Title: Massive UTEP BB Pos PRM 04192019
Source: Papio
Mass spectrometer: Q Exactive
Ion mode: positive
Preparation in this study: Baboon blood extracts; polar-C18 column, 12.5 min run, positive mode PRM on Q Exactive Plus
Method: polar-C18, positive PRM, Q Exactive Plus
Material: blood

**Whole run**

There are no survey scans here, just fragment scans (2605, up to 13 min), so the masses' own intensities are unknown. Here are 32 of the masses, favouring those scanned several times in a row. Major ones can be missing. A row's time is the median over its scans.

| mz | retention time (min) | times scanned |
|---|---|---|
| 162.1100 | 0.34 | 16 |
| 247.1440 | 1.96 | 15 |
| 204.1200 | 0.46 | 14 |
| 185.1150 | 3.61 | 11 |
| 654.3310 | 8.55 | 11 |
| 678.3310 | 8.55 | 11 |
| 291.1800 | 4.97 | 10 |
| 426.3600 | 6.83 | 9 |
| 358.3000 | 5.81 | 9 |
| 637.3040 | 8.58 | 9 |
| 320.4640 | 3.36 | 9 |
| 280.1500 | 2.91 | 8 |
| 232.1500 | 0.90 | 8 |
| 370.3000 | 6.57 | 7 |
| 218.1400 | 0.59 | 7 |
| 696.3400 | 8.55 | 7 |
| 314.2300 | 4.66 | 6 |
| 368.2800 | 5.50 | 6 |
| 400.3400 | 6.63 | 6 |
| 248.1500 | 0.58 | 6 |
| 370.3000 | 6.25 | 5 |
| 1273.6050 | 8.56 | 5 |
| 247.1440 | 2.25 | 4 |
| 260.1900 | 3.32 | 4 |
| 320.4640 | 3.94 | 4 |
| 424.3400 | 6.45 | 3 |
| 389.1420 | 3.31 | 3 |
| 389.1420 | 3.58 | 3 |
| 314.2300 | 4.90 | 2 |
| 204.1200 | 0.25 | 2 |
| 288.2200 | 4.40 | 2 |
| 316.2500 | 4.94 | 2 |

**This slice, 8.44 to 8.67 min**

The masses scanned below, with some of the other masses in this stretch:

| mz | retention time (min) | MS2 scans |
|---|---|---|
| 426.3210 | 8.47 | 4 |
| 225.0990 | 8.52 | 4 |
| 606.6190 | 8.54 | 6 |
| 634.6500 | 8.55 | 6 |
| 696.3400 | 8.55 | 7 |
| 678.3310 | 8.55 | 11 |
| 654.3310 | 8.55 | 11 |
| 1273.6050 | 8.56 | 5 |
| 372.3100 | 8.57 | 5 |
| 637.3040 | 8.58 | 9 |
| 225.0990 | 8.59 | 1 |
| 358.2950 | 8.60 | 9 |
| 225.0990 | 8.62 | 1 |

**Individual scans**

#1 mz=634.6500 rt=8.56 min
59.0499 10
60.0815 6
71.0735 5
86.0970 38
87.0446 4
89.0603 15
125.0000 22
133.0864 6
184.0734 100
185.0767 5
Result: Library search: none. Formula: undetermined. Fragments with one fitting formula: 89.0603 C4H9O2+, 86.0970 C5H12N+, 60.0815 C3H10N+, 59.0499 C3H7O+. Commonly read as 89.0603 (polyethylene glycol unit), though other structures fit.

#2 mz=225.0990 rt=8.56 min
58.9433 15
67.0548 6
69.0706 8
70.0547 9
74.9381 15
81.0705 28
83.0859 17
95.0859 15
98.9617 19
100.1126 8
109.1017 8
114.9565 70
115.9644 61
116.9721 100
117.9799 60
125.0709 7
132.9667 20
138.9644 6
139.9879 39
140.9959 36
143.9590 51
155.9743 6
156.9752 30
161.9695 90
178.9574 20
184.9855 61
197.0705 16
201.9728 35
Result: Reads as inorganic or metal-containing ion. This scan alone may not settle the call.

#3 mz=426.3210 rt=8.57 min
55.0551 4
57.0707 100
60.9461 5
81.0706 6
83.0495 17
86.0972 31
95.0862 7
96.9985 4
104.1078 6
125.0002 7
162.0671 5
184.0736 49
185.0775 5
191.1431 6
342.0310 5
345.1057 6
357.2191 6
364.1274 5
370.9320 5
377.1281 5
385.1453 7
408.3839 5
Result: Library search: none. Formula: undetermined. Fragments with one fitting formula: 104.1078 C5H14NO+, 95.0862 C7H11+, 86.0972 C5H12N+, 81.0706 C6H9+, 57.0707 C4H9+.

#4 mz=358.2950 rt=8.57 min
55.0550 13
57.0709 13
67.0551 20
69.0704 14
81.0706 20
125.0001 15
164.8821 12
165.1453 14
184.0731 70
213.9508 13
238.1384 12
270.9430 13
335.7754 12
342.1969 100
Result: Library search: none. Formula: undetermined. Fragments with one fitting formula: 81.0706 C6H9+, 69.0704 C5H9+, 67.0551 C5H7+, 57.0709 C4H9+, 55.0550 C4H7+.

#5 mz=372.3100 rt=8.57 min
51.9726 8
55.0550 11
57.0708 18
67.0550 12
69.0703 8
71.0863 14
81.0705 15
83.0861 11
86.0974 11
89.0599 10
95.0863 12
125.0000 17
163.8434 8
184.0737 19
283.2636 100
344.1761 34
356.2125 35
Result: Ion formula probably C21H42NO4+.
Peaks:
55.0550: C4H7+
57.0708: C4H9+
67.0550: C5H7+
69.0703: C5H9+
71.0863: C5H11+
81.0705: C6H9+
83.0861: C6H11+
86.0974: C5H12N+
95.0863: C7H11+
283.2636: C18H35O2+ (loss of C3H7NO2)

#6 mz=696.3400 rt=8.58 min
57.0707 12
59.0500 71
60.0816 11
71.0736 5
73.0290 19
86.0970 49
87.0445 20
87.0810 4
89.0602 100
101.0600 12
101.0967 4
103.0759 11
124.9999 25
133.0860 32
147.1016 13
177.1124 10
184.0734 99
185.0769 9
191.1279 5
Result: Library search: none. Formula: undetermined. Fragments with one fitting formula: 89.0602 C4H9O2+, 87.0445 C4H7O2+, 86.0970 C5H12N+, 73.0290 C3H5O2+, 60.0816 C3H10N+, 59.0500 C3H7O+, 57.0707 C4H9+. Commonly read as 89.0602 (polyethylene glycol unit), though other structures fit.

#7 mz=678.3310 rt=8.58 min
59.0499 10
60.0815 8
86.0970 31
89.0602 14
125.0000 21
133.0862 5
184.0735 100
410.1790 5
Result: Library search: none. Formula: undetermined. Fragments with one fitting formula: 89.0602 C4H9O2+, 86.0970 C5H12N+, 60.0815 C3H10N+, 59.0499 C3H7O+.

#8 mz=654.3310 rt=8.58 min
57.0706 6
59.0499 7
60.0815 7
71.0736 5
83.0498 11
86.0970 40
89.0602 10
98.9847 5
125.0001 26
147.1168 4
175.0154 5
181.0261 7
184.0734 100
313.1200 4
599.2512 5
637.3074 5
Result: Ion formula probably C33H54NO8P2+. This scan alone may not settle the call.
Peaks:
57.0706: C4H9+
59.0499: C3H7O+
83.0498: C5H7O+
98.9847: H4O4P+
125.0001: C2H6O4P+
147.1168: C11H15+
175.0154: C6H8O4P+
181.0261: C5H10O5P+
184.0734: C5H15NO4P+
313.1200: C15H22O5P+
637.3074: C33H51O8P2+ (loss of NH3)

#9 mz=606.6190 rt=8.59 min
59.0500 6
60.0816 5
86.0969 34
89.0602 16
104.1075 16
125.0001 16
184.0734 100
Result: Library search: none. Formula: undetermined. Fragments with one fitting formula: 104.1075 C5H14NO+, 89.0602 C4H9O2+, 86.0969 C5H12N+, 59.0500 C3H7O+. Commonly read as 104.1075 (choline), 89.0602 (polyethylene glycol unit), though other structures fit.

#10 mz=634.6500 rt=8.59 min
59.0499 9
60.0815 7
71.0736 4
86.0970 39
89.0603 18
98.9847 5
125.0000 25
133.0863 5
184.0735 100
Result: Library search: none. Formula: undetermined. Fragments with one fitting formula: 89.0603 C4H9O2+, 86.0970 C5H12N+, 60.0815 C3H10N+, 59.0499 C3H7O+. Commonly read as 89.0603 (polyethylene glycol unit), though other structures fit.

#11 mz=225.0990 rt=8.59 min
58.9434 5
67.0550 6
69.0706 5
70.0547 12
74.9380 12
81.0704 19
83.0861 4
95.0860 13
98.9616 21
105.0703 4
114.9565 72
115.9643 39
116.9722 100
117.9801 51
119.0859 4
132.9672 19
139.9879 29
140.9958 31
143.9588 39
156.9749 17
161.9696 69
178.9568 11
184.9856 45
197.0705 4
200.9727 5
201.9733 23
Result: Reads as inorganic or metal-containing ion. This scan alone may not settle the call.

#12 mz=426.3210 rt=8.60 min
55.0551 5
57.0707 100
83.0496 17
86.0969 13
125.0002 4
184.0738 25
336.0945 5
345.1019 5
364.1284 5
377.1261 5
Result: The ion is C24H44NO5+. This scan alone may not settle the call.
Peaks:
55.0551: C4H7+
57.0707: C4H9+
83.0496: C5H7O+
86.0969: C5H12N+

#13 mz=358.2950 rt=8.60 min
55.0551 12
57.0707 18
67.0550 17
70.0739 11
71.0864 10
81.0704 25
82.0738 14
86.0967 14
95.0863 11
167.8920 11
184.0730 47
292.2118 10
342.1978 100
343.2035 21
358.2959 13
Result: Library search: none. Formula: undetermined. Fragments with one fitting formula: 95.0863 C7H11+, 86.0967 C5H12N+, 81.0704 C6H9+, 71.0864 C5H11+, 67.0550 C5H7+, 57.0707 C4H9+, 55.0551 C4H7+.

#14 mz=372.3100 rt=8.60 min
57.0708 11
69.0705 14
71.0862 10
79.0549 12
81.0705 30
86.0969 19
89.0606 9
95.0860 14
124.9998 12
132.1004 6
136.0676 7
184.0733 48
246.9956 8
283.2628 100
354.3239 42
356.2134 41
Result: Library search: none. Formula: undetermined. Fragments with one fitting formula: 95.0860 C7H11+, 89.0606 C4H9O2+, 86.0969 C5H12N+, 81.0705 C6H9+, 79.0549 C6H7+, 71.0862 C5H11+, 69.0705 C5H9+, 57.0708 C4H9+.

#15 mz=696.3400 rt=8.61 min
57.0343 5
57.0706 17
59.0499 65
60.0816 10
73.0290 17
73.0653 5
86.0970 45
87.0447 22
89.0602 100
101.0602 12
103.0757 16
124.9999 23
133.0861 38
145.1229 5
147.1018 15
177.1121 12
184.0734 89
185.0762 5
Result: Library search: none. Formula: undetermined. Fragments with one fitting formula: 89.0602 C4H9O2+, 87.0447 C4H7O2+, 86.0970 C5H12N+, 73.0290 C3H5O2+, 60.0816 C3H10N+, 59.0499 C3H7O+, 57.0706 C4H9+. Commonly read as 89.0602 (polyethylene glycol unit), though other structures fit.

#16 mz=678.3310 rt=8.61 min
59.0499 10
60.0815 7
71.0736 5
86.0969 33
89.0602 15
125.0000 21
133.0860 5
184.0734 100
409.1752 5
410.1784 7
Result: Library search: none. Formula: undetermined. Fragments with one fitting formula: 89.0602 C4H9O2+, 86.0969 C5H12N+, 60.0815 C3H10N+, 59.0499 C3H7O+.

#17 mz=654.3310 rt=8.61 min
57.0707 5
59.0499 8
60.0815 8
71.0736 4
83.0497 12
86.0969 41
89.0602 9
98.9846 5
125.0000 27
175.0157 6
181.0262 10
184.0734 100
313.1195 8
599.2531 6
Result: Ion formula probably C33H54NO8P2+. This scan alone may not settle the call.
Peaks:
57.0707: C4H9+
59.0499: C3H7O+
83.0497: C5H7O+
98.9846: H4O4P+
125.0000: C2H6O4P+
175.0157: C6H8O4P+
181.0262: C5H10O5P+
184.0734: C5H15NO4P+
313.1195: C15H22O5P+

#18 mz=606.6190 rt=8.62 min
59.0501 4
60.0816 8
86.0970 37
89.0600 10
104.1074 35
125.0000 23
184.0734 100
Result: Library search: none. Formula: undetermined. Fragments with one fitting formula: 104.1074 C5H14NO+, 89.0600 C4H9O2+, 86.0970 C5H12N+, 60.0816 C3H10N+. Commonly read as 104.1074 (choline), though other structures fit.

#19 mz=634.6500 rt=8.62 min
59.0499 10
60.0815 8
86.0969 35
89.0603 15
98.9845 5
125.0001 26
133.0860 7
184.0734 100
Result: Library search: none. Formula: undetermined. Fragments with one fitting formula: 89.0603 C4H9O2+, 86.0969 C5H12N+, 60.0815 C3H10N+, 59.0499 C3H7O+. Commonly read as 89.0603 (polyethylene glycol unit), though other structures fit.

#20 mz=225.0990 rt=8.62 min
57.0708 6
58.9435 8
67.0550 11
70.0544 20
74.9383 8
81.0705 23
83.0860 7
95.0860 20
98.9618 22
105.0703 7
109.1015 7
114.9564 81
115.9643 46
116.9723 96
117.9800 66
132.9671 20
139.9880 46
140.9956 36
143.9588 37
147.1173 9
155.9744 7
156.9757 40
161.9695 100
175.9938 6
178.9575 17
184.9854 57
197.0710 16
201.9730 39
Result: Reads as inorganic or metal-containing ion. This scan alone may not settle the call.

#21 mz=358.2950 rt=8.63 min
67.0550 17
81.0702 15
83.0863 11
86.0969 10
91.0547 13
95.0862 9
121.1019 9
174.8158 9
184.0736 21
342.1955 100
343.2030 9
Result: The ion is C20H40NO4+. This scan alone may not settle the call.

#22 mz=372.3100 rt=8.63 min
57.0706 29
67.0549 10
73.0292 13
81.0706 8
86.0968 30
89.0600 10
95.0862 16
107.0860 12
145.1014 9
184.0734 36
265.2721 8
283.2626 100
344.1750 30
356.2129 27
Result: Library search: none. Formula: undetermined. Fragments with one fitting formula: 145.1014 C11H13+, 107.0860 C8H11+, 95.0862 C7H11+, 89.0600 C4H9O2+, 86.0968 C5H12N+, 81.0706 C6H9+, 73.0292 C3H5O2+, 67.0549 C5H7+, 57.0706 C4H9+.

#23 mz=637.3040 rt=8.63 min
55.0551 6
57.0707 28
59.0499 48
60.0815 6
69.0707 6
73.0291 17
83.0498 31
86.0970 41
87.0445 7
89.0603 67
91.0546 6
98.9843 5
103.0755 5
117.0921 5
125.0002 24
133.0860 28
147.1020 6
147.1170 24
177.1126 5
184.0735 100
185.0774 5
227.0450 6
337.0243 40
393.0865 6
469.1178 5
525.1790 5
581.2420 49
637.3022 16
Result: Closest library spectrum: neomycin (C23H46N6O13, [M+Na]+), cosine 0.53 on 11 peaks; too weak to name it. Formula: undetermined. Mass differences fit C4H8 to 581.2420. Fragments with one fitting formula: 147.1170 C11H15+, 91.0546 C7H7+, 89.0603 C4H9O2+, 87.0445 C4H7O2+, 86.0970 C5H12N+, 73.0291 C3H5O2+, 69.0707 C5H9+, 60.0815 C3H10N+, 59.0499 C3H7O+, 57.0707 C4H9+, 55.0551 C4H7+. Commonly read as 89.0603 (polyethylene glycol unit), though other structures fit.

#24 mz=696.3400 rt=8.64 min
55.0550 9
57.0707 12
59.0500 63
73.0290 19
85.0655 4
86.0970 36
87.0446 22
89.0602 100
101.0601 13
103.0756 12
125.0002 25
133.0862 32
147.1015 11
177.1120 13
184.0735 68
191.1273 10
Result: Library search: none. Formula candidates: C38H50NO11+ 0.22. Fragments with one fitting formula: 89.0602 C4H9O2+, 87.0446 C4H7O2+, 86.0970 C5H12N+, 73.0290 C3H5O2+, 59.0500 C3H7O+, 57.0707 C4H9+, 55.0550 C4H7+. Commonly read as 89.0602 (polyethylene glycol unit), though other structures fit.

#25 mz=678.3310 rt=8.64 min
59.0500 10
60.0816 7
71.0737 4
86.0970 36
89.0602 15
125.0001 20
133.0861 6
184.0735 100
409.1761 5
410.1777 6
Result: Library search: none. Formula: undetermined. Fragments with one fitting formula: 89.0602 C4H9O2+, 86.0970 C5H12N+, 60.0816 C3H10N+, 59.0500 C3H7O+. Commonly read as 89.0602 (polyethylene glycol unit), though other structures fit.

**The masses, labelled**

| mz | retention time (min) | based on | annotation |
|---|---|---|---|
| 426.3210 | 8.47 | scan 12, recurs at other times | probably C24H44NO5+ (perhaps background, or a peak's tail) |
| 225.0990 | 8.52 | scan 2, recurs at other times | probably an inorganic or metal-containing ion (perhaps background, or a peak's tail) |
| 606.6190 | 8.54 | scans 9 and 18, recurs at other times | not assigned (perhaps background, or a peak's tail) |
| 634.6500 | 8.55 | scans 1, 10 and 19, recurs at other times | not assigned (perhaps background, or a peak's tail) |
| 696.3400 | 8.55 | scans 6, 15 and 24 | not assigned |
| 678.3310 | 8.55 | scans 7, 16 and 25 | not assigned |
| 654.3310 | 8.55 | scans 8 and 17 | tentatively C33H54NO8P2+ |
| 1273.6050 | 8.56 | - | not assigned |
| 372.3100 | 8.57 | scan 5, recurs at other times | tentatively C21H42NO4+ (perhaps background, or a peak's tail) |
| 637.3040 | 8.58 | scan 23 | not assigned |
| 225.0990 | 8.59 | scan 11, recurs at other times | probably an inorganic or metal-containing ion (perhaps background, or a peak's tail) |
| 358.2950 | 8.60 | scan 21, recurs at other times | probably C20H40NO4+ (perhaps background, or a peak's tail) |
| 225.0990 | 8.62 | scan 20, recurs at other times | probably an inorganic or metal-containing ion (perhaps background, or a peak's tail) |